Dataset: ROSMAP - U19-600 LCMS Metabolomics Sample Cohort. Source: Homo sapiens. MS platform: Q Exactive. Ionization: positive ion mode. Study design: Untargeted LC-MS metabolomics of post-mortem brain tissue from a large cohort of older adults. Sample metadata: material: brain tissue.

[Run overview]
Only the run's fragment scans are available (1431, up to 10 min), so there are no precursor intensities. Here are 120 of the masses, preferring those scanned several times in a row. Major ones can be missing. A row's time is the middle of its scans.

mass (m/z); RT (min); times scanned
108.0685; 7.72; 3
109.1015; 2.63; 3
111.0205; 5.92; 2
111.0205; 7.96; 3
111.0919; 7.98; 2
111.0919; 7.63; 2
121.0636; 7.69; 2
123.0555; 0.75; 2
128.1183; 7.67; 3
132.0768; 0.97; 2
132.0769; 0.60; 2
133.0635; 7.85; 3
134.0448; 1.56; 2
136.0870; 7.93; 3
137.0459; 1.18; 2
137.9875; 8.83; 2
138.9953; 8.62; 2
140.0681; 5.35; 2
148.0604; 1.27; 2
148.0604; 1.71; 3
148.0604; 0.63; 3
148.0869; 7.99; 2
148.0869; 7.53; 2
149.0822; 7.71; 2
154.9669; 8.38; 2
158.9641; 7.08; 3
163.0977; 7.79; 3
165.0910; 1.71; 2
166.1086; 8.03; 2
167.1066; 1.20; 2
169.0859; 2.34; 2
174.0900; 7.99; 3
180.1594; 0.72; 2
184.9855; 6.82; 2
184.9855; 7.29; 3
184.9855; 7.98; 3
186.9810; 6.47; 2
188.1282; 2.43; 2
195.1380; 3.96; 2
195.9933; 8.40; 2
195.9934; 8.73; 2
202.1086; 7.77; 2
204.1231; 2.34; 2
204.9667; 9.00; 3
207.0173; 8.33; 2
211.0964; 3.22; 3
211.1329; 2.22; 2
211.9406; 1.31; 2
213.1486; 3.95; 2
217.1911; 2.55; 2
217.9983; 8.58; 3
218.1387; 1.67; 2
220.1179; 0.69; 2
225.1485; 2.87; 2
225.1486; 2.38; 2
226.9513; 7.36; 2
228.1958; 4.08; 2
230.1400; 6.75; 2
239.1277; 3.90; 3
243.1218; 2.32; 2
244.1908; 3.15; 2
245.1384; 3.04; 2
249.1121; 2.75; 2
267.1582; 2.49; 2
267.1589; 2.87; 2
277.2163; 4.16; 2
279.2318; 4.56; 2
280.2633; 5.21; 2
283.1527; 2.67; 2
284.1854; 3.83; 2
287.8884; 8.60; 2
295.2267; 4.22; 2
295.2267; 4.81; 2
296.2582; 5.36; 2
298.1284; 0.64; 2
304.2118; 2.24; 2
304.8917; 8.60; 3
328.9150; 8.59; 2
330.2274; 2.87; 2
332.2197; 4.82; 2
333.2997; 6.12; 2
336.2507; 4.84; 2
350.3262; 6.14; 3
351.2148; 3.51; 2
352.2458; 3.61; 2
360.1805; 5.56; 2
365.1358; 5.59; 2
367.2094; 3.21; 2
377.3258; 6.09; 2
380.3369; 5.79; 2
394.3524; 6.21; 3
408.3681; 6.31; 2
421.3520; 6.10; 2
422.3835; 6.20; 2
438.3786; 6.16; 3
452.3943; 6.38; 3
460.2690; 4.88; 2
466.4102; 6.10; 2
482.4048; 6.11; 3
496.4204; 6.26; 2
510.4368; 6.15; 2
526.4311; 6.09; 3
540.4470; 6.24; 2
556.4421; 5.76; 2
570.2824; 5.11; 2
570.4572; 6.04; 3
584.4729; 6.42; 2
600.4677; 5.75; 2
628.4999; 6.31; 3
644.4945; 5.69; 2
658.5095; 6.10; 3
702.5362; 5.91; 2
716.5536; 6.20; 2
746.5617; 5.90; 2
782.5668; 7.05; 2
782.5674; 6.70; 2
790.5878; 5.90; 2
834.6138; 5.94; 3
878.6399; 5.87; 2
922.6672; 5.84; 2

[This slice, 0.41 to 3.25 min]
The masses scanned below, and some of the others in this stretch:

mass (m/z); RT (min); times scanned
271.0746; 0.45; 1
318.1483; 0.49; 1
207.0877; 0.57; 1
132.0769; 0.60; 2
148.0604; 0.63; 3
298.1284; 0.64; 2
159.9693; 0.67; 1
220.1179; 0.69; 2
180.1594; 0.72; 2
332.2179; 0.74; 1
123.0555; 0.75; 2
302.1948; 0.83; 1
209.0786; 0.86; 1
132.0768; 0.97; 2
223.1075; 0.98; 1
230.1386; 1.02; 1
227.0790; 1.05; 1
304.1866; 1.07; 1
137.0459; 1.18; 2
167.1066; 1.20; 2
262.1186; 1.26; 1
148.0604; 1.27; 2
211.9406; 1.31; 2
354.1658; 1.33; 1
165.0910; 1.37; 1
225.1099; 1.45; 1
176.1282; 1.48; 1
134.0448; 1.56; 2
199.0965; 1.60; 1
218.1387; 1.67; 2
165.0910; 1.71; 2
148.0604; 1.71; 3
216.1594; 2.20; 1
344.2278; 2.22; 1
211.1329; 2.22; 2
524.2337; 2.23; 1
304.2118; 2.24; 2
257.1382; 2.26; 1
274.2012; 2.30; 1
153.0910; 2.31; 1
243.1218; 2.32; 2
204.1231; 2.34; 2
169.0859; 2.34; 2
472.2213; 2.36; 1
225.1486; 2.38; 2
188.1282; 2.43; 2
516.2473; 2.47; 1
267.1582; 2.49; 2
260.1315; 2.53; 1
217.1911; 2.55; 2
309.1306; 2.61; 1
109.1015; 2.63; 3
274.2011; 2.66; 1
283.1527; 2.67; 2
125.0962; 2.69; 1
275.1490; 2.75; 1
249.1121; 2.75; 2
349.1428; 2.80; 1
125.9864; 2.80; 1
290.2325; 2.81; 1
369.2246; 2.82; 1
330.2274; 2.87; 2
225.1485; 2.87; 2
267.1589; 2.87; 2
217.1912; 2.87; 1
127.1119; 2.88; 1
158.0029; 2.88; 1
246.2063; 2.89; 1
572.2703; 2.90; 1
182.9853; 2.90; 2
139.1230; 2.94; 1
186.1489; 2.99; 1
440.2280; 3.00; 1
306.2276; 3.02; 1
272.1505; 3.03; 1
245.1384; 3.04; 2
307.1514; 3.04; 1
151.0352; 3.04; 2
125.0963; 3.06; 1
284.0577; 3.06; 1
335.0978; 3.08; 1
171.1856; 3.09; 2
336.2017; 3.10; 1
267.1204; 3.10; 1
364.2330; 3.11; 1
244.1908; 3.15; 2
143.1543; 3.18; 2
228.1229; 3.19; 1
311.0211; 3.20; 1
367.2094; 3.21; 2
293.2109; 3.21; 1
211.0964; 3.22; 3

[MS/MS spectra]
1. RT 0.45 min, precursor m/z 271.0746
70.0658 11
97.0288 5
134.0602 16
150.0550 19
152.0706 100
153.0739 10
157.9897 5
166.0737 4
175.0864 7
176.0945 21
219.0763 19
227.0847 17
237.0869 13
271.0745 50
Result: Ion C11H15N2O4S+, likely [M+H]+ of C11H14N2O4S; structure open. Confidence 0.77.
Peak formulas, by exact mass:
  70.0658 C4H8N+
  97.0288 C5H5O2+ (C6H10N2O2S lost)
  134.0602 C8H8NO+ (C3H7NO3S lost)
  150.0550 C8H8NO2+ (C3H7NO2S lost)
  152.0706 C8H10NO2+ (C3H5NO2S lost)
  175.0864 C10H11N2O+ (CH4O3S lost)
  176.0945 C10H12N2O+•
  219.0763 C11H11N2O3+
  227.0847 C10H15N2O2S+ (CO2 lost)
  237.0869 C11H13N2O4+ (H2S lost)
  271.0745 C11H15N2O4S+ precursor
Chance of each structure for C11H14N2O4S [M+H]+:
  Cc1ncc(CO)c(C2NC(C(=O)O)CS2)c1O: 0.23
  Cc1ncc(CO)c(C=NC(CS)C(=O)O)c1O (in silico): 0.04
  none of these: 0.73

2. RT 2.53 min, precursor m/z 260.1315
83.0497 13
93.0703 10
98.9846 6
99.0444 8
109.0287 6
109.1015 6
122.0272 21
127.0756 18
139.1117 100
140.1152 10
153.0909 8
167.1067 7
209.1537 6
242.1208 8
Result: Ion C12H22NO3S+, likely [M+H]+ of C12H21NO3S; structure open. Confidence 0.80. Likely class: Carboxylic acids and derivatives.
Peak formulas, by exact mass:
  83.0497 C5H7O+ (C7H15NO2S lost)
  93.0703 C7H9+ (C5H13NO3S lost)
  99.0444 C5H7O2+ (C7H15NOS lost)
  109.0287 C6H5O2+
  109.1015 C8H13+ (C4H9NO3S lost)
  122.0272 C3H8NO2S+ (C9H14O lost)
  127.0756 C7H11O2+ (C5H11NOS lost)
  139.1117 C9H15O+ (C3H7NO2S lost)
  153.0909 C9H13O2+ (C3H9NOS lost)
  167.1067 C10H15O2+ (C2H7NOS lost)
  242.1208 C12H20NO2S+ (H2O lost)

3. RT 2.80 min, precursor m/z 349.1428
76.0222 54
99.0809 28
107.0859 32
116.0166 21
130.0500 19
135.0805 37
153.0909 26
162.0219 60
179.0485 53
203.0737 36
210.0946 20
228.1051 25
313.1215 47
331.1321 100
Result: Ion C14H25N2O6S+, likely [M+H]+ of C14H24N2O6S; structure open. Confidence 0.90. Likely class: Carboxylic acids and derivatives.
Peak formulas, by exact mass:
  76.0222 C2H6NS+
  99.0809 C6H11O+
  107.0859 C8H11+
  116.0166 C4H6NOS+
  130.0500 C5H8NO3+
  135.0805 C9H11O+
  153.0909 C9H13O2+ (C5H12N2O4S lost)
  162.0219 C5H8NO3S+ (C9H17NO3 lost)
  179.0485 C5H11N2O3S+ (C9H14O3 lost)
  203.0737 C9H15O3S+ (C5H10N2O3 lost)
  210.0946 C11H16NOS+ (C3H9NO5 lost)
  228.1051 C11H18NO2S+ (C3H7NO4 lost)
  313.1215 C14H21N2O4S+ (2 H2O lost)
  331.1321 C14H23N2O5S+ (H2O lost)
Chance of each structure for C14H24N2O6S [M+H]+:
  CCCCCC(=O)C(CC(=O)O)SCC(N)C(=O)NCC(=O)O (in silico): 0.10
  none of these: 0.90

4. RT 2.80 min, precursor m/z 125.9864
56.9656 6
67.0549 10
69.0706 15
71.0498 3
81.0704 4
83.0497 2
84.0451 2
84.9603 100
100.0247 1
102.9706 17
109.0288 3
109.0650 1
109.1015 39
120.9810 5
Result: Reads as calcium adduct ion (CaC3H4NO2+). Confidence 0.79.

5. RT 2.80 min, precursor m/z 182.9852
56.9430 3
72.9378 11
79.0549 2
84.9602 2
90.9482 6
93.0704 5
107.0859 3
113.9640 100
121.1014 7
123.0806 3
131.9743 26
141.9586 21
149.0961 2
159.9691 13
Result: Likely inorganic or metal-containing ion. Confidence 0.80.

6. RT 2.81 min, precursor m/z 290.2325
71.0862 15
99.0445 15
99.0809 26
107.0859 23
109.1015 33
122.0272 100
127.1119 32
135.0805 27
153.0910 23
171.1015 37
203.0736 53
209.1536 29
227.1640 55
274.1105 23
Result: Ion C15H32NO4+, likely [M+NH4]+ of C15H28O4; structure open. Confidence 0.83.
Peak formulas, by exact mass:
  71.0862 C5H11+
  99.0445 C5H7O2+
  99.0809 C6H11O+ (C9H21NO3 lost)
  107.0859 C8H11+
  109.1015 C8H13+
  127.1119 C8H15O+ (C7H17NO3 lost)
  135.0805 C9H11O+
  153.0910 C9H13O2+
  209.1536 C13H21O2+
  227.1640 C13H23O3+

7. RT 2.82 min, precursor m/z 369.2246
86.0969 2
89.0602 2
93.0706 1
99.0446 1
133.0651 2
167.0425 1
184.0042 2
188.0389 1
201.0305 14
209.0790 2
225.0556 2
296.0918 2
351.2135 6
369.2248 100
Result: Small ions: 99.0446 C5H7O2+, 89.0602 C4H9O2+, 86.0969 C5H12N+. Often a marker: 89.0602 (polyethylene glycol unit), 86.0969 (leucine or isoleucine immonium); isomers are possible.

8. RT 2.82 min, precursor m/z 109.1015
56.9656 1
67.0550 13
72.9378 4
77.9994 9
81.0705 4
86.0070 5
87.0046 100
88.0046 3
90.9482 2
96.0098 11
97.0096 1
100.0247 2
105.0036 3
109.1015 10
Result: The ion is C8H13+. This scan alone may not settle the call. Much of the strong signal is not assigned to this ion.

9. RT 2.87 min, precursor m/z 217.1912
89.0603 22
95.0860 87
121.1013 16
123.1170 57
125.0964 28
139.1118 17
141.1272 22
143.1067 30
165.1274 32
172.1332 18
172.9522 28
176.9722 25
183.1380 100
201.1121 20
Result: Best ion formula, uncertain: C11H25N2O2+. This ion alone may not settle the call. Confidence 0.80.
Peak formulas, by exact mass:
  95.0860 C7H11+
  121.1013 C9H13+
  123.1170 C9H15+
  125.0964 C8H13O+
  139.1118 C9H15O+
  141.1272 C9H17O+ (C2H8N2O lost)
  143.1067 C8H15O2+ (C3H10N2 lost)
  172.1332 C9H18NO2+ (C2H7N lost)

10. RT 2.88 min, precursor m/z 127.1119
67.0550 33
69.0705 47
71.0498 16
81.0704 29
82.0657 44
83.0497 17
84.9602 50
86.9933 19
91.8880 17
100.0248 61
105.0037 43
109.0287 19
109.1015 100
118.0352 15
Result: The ion is C8H15O+. Much of the strong signal is not assigned to this ion.

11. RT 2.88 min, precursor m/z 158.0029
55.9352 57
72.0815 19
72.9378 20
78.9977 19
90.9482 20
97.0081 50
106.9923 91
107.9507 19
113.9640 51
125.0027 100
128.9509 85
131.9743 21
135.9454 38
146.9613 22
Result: Reads as iron adduct ion (FeC5H10O2+). This scan alone may not settle the call. Confidence 0.95.

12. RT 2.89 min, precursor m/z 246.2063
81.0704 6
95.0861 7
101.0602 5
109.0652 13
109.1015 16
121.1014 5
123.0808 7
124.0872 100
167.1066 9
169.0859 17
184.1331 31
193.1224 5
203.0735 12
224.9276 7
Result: Best ion formula, uncertain: C13H28NO3+. This scan alone may not settle the call.

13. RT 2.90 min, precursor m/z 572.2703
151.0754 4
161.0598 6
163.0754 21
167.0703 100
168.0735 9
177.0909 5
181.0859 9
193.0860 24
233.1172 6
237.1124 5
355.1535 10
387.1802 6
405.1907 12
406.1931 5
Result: [M+NH4]+ of C27H38O12; a weak lead is Ssioriside, COc1cc(CC(CO)C(COC2OCC(O)C(O)C2O)Cc2cc(OC)c(O)c(OC)c2)cc(OC)c1O or something close to it. Confidence 0.68. Likely class: Lignan glycosides.
Peak formulas, by exact mass:
  151.0754 C9H11O2+
  161.0598 C10H9O2+
  163.0754 C10H11O2+
  167.0703 C9H11O3+
  177.0909 C11H13O2+
  181.0859 C10H13O3+
  193.0860 C11H13O3+
  233.1172 C14H17O3+
  237.1124 C13H17O4+
  405.1907 C22H29O7+ (C5H13NO5 lost)

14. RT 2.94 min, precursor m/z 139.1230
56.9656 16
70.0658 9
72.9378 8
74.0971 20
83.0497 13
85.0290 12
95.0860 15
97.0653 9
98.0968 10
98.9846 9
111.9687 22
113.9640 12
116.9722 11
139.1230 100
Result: Best ion formula, uncertain: C8H15N2+. This spectrum alone may not be enough to confirm it.

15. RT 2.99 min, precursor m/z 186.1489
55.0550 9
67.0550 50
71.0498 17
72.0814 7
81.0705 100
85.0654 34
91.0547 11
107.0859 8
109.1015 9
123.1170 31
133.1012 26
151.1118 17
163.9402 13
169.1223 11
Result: Ion C10H20NO2+, likely [M+NH4]+ of C10H16O2; structure open. Confidence 0.80.
Peak formulas, by exact mass:
  55.0550 C4H7+ (C6H13NO2 lost)
  67.0550 C5H7+ (C5H13NO2 lost)
  71.0498 C4H7O+ (C6H13NO lost)
  81.0705 C6H9+ (C4H11NO2 lost)
  85.0654 C5H9O+ (C5H11NO lost)
  91.0547 C7H7+
  107.0859 C8H11+
  109.1015 C8H13+ (C2H7NO2 lost)
  123.1170 C9H15+ (CH5NO2 lost)
  133.1012 C10H13+ (2 H2O + NH3 lost)
  151.1118 C10H15O+ (H2O + NH3 lost)
  169.1223 C10H17O2+ (NH3 lost)

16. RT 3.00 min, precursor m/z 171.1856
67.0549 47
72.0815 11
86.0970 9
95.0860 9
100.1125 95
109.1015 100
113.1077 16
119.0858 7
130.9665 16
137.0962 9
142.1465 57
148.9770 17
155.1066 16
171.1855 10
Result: Ion C10H23N2+, likely [M+H]+ of C10H22N2; structure open. Confidence 0.84.
Peak formulas, by exact mass:
  67.0549 C5H7+
  72.0815 C4H10N+ (C6H13N lost)
  86.0970 C5H12N+ (C5H11N lost)
  100.1125 C6H14N+ (C4H9N lost)
  113.1077 C6H13N2+ (C4H10 lost)
  171.1855 C10H23N2+ precursor

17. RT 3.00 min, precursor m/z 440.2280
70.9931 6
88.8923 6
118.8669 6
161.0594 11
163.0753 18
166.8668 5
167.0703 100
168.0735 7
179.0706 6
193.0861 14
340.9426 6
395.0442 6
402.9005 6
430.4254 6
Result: Ion C22H34NO8+, likely [M+NH4]+ of C22H30O8; structure open. This scan alone may not settle the call. Confidence 0.76.
Peak formulas, by exact mass:
  161.0594 C10H9O2+
  163.0753 C10H11O2+
  167.0703 C9H11O3+
  179.0706 C10H11O3+
  193.0861 C11H13O3+
Chance of each structure for C22H30O8 [M+NH4]+:
  5,5'-Dimethoxysecoisolariciresinol, COc1cc(CC(CO)C(CO)Cc2cc(OC)c(O)c(OC)c2)cc(OC)c1O: 0.17
  none of these: 0.83

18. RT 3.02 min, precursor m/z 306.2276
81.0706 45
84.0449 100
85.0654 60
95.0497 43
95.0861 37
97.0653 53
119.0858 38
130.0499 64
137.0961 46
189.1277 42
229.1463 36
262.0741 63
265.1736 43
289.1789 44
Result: Best ion formula, uncertain: C15H32NO5+. This scan alone may not settle the call. Confidence 0.73.
Peak formulas, by exact mass:
  81.0706 C6H9+
  84.0449 C4H6NO+
  85.0654 C5H9O+
  95.0497 C6H7O+
  95.0861 C7H11+
  97.0653 C6H9O+
  119.0858 C9H11+
  130.0499 C5H8NO3+
  137.0961 C9H13O+
  189.1277 C13H17O+

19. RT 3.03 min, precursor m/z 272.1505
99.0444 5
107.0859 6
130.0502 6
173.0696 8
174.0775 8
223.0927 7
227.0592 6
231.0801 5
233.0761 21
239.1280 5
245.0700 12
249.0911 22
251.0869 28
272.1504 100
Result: Small ions: 174.0775 C8H8N5+, 130.0502 C5H8NO3+, 107.0859 C8H11+, 99.0444 C5H7O2+.

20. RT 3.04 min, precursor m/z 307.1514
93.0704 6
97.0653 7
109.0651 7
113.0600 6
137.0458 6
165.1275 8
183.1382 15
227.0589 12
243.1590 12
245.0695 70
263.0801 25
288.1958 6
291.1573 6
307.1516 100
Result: Ion C15H24NaO5+, likely [M+Na]+ of C15H24O5; structure open.

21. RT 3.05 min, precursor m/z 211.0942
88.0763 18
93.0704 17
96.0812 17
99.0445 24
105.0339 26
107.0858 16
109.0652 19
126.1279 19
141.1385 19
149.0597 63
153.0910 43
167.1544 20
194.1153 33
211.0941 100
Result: Small ions: 99.0445 C5H7O2+, 88.0763 C4H10NO+.

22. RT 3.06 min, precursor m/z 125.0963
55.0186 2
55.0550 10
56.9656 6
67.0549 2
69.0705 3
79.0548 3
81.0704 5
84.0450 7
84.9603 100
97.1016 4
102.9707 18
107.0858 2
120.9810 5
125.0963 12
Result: Ion C8H13O+, likely [M+H]+ of C8H12O; structure open. Much of the strong signal is not assigned to this ion.

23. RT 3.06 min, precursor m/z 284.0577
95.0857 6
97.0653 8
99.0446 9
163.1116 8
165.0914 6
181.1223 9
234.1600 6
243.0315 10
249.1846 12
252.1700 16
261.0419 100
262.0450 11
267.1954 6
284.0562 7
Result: Small ions: 165.0914 C10H13O2+, 99.0446 C5H7O2+, 97.0653 C6H9O+, 95.0857 C7H11+.

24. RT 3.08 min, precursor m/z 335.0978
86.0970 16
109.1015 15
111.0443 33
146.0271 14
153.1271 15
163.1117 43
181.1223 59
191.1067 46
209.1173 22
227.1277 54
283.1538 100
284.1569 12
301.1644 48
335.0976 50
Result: Small ions: 111.0443 C6H7O2+, 109.1015 C8H13+, 86.0970 C5H12N+. Often a marker: 86.0970 (leucine or isoleucine immonium); isomers are possible.

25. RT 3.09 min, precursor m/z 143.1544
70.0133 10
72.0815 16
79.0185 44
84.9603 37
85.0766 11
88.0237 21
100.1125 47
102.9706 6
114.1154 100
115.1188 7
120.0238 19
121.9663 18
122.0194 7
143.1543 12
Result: Ion C8H19N2+, likely [M+H]+ of C8H18N2; structure open. Confidence 0.81.
Peak formulas, by exact mass:
  72.0815 C4H10N+ (C4H9N lost)
  85.0766 C4H9N2+ (C4H10 lost)
  100.1125 C6H14N+ (C2H5N lost)
  143.1543 C8H19N2+ precursor

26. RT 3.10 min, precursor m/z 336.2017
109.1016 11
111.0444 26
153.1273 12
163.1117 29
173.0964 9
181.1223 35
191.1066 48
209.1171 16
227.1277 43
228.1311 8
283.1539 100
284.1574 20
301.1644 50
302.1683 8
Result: A weak lead: MG 12:2;O3, C15H26O7, [M+NH4]+. Confidence 0.51.
Peak formulas, by exact mass:
  109.1016 C8H13+
  111.0444 C6H7O2+
  153.1273 C10H17O+ (C5H13NO6 lost)
  163.1117 C11H15O+
  173.0964 C12H13O+
  181.1223 C11H17O2+
  191.1066 C12H15O2+
  209.1171 C12H17O3+
  227.1277 C12H19O4+
  283.1539 C15H23O5+ (2 H2O + NH3 lost)
  301.1644 C15H25O6+ (H2O + NH3 lost)

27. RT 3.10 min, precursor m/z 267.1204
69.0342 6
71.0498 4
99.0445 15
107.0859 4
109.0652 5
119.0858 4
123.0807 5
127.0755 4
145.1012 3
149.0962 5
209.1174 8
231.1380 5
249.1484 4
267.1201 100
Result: Best ion formula, uncertain: C12H20NaO5+. Confidence 0.56.
Peak formulas, by exact mass:
  69.0342 C4H5O+ (C8H15NaO4 lost)
  71.0498 C4H7O+ (C8H13NaO4 lost)
  99.0445 C5H7O2+ (C7H13NaO3 lost)
  107.0859 C8H11+ (C4H9NaO5 lost)
  109.0652 C7H9O+ (C5H11NaO4 lost)
  119.0858 C9H11+
  123.0807 C8H11O+ (C4H9NaO4 lost)
  127.0755 C7H11O2+ (C5H9NaO3 lost)
  145.1012 C11H13+
  149.0962 C10H13O+
  209.1174 C12H17O3+
  267.1201 C12H20NaO5+ precursor

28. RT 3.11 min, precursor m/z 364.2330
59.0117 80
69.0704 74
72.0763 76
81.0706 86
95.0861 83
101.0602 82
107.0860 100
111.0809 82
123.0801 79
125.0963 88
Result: The ion is C17H34NO7+. This ion alone may not settle the call. Confidence 0.91.
Peak formulas, by exact mass:
  69.0704 C5H9+
  81.0706 C6H9+
  95.0861 C7H11+
  101.0602 C5H9O2+
  107.0860 C8H11+
  111.0809 C7H11O+
  123.0801 C8H11O+
  125.0963 C8H13O+

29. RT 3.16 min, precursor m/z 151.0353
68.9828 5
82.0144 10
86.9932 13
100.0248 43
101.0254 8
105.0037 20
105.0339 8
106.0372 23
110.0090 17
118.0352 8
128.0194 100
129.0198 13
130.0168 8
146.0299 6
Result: Reads as magnesium adduct ion (MgC5H7N2O2+). Confidence 0.79.

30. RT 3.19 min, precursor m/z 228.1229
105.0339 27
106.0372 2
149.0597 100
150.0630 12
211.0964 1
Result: [M+NH4]+ of C11H14O4, probably 2-(2-Hydroxyethoxy)ethyl benzoate, O=C(OCCOCCO)c1ccccc1. Confidence 0.82. Likely class: Benzene and substituted derivatives.
Peak formulas, by exact mass:
  105.0339 C7H5O+ benzoyl
  149.0597 C9H9O2+ (*CCOC(=O)c1ccccc1)
Chance of each structure for C11H14O4 [M+NH4]+:
  2-(2-Hydroxyethoxy)ethyl benzoate, O=C(OCCOCCO)c1ccccc1: 0.82
  none of these: 0.18

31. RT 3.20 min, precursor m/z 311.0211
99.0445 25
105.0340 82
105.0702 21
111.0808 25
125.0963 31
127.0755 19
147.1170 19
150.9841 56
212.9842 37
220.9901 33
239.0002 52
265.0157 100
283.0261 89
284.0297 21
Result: Losses from the precursor: CO to 283.0261, CH2O2 to 265.0157. Small ions: 105.0702 C8H9+, 99.0445 C5H7O2+.

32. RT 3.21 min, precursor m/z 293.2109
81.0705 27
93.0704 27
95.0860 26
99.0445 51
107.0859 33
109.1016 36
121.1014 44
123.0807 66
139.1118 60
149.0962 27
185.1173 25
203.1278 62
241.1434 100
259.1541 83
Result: The ion is C18H29O3+. Confidence 1.00.
Peak formulas, by exact mass:
  81.0705 C6H9+
  93.0704 C7H9+
  95.0860 C7H11+ (C11H18O3 lost)
  99.0445 C5H7O2+ (C13H22O lost)
  107.0859 C8H11+ (C10H18O3 lost)
  109.1016 C8H13+ (C10H16O3 lost)
  121.1014 C9H13+ (C9H16O3 lost)
  123.0807 C8H11O+ (C10H18O2 lost)
  139.1118 C9H15O+ (C9H14O2 lost)
  149.0962 C10H13O+ (C8H16O2 lost)
  185.1173 C10H17O3+ (C8H12 lost)

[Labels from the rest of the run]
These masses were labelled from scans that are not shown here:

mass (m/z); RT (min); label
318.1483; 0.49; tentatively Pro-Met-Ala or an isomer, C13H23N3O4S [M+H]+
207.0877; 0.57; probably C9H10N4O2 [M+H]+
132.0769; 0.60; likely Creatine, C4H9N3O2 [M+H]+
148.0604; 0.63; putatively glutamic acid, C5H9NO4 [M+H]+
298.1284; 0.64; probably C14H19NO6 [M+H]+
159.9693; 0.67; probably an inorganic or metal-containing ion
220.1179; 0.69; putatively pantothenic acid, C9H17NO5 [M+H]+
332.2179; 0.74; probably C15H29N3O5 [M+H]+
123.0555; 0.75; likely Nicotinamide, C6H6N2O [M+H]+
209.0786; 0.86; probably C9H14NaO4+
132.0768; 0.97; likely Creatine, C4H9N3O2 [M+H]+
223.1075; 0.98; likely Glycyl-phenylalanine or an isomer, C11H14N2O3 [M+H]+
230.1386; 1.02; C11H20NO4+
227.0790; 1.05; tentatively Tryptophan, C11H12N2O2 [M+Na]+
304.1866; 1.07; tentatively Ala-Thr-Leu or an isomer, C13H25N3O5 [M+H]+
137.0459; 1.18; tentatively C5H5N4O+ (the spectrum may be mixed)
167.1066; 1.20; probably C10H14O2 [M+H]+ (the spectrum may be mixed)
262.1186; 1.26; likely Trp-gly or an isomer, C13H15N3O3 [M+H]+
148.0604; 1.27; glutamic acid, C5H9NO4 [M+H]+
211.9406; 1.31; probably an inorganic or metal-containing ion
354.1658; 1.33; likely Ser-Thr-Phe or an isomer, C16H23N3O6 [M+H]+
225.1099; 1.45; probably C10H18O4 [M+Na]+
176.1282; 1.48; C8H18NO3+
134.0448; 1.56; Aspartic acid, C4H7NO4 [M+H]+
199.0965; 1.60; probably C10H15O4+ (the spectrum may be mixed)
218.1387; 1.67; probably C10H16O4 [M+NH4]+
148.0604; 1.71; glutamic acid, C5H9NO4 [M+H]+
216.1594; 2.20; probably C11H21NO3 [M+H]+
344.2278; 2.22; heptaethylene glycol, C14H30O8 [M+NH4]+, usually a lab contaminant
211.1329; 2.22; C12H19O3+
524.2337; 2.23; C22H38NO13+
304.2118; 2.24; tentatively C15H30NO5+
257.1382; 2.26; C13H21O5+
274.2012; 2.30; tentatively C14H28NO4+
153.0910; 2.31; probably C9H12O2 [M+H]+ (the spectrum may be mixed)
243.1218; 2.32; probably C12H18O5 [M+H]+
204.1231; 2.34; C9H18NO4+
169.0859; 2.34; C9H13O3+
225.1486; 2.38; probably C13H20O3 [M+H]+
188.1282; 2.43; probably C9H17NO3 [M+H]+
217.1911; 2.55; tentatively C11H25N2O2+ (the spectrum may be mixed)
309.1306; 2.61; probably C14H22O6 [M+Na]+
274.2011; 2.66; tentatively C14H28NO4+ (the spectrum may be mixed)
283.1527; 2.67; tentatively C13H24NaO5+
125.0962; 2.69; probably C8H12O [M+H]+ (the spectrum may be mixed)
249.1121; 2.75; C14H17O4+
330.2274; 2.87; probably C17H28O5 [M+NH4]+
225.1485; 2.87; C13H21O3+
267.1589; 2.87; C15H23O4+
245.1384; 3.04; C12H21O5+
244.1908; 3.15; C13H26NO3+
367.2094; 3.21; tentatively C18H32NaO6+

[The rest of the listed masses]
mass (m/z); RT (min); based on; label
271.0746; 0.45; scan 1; probably C11H14N2O4S [M+H]+
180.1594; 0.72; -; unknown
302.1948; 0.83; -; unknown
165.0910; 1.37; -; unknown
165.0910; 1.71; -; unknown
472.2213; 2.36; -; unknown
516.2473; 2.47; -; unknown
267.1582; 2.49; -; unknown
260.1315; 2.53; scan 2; probably C12H21NO3S [M+H]+
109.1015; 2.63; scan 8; probably C8H13+ (the spectrum may be mixed)
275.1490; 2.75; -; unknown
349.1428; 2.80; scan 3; probably C14H24N2O6S [M+H]+
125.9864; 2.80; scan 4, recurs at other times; probably a calcium adduct ion (perhaps background, or a peak's tail)
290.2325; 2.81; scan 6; probably C15H28O4 [M+NH4]+
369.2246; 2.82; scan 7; unknown
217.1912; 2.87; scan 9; tentatively C11H25N2O2+
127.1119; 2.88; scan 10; probably C8H15O+ (the spectrum may be mixed)
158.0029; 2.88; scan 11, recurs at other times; probably an iron adduct ion (perhaps background, or a peak's tail)
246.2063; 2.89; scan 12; tentatively C13H28NO3+
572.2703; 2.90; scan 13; tentatively Ssioriside or an isomer, C27H38O12 [M+NH4]+
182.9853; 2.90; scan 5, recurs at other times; probably an inorganic or metal-containing ion (perhaps background, or a peak's tail)
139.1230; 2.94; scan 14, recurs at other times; tentatively C8H15N2+ (perhaps background, or a peak's tail)
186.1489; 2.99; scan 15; probably C10H16O2 [M+NH4]+
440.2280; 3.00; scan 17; probably C22H30O8 [M+NH4]+
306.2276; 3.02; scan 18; tentatively C15H32NO5+
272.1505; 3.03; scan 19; unknown
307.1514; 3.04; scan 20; probably C15H24O5 [M+Na]+
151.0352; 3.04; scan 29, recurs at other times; probably a magnesium adduct ion (perhaps background, or a peak's tail)
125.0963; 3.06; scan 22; probably C8H12O [M+H]+ (the spectrum may be mixed)
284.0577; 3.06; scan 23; unknown
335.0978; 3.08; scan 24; unknown
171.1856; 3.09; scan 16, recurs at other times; probably C10H22N2 [M+H]+ (perhaps background, or a peak's tail)
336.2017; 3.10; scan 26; tentatively MG 12:2;O3, C15H26O7 [M+NH4]+
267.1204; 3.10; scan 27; tentatively C12H20NaO5+
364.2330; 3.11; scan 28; probably C17H34NO7+
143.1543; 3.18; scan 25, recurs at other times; probably C8H18N2 [M+H]+ (perhaps background, or a peak's tail)
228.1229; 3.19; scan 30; likely 2-(2-Hydroxyethoxy)ethyl benzoate, C11H14O4 [M+NH4]+, usually a lab contaminant
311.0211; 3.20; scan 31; unknown
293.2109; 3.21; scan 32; C18H29O3+
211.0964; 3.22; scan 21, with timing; probably [M+H]+ of the molecule that gives 228.1229 (likely 2-(2-Hydroxyethoxy)ethyl benzoate), usually a lab contaminant

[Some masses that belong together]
- At 3.19 min, 2 masses probably come from one molecule, likely 2-(2-Hydroxyethoxy)ethyl benzoate (C11H14O4), usually a lab contaminant: 228.1229 [M+NH4]+ and 211.0964 [M+H]+.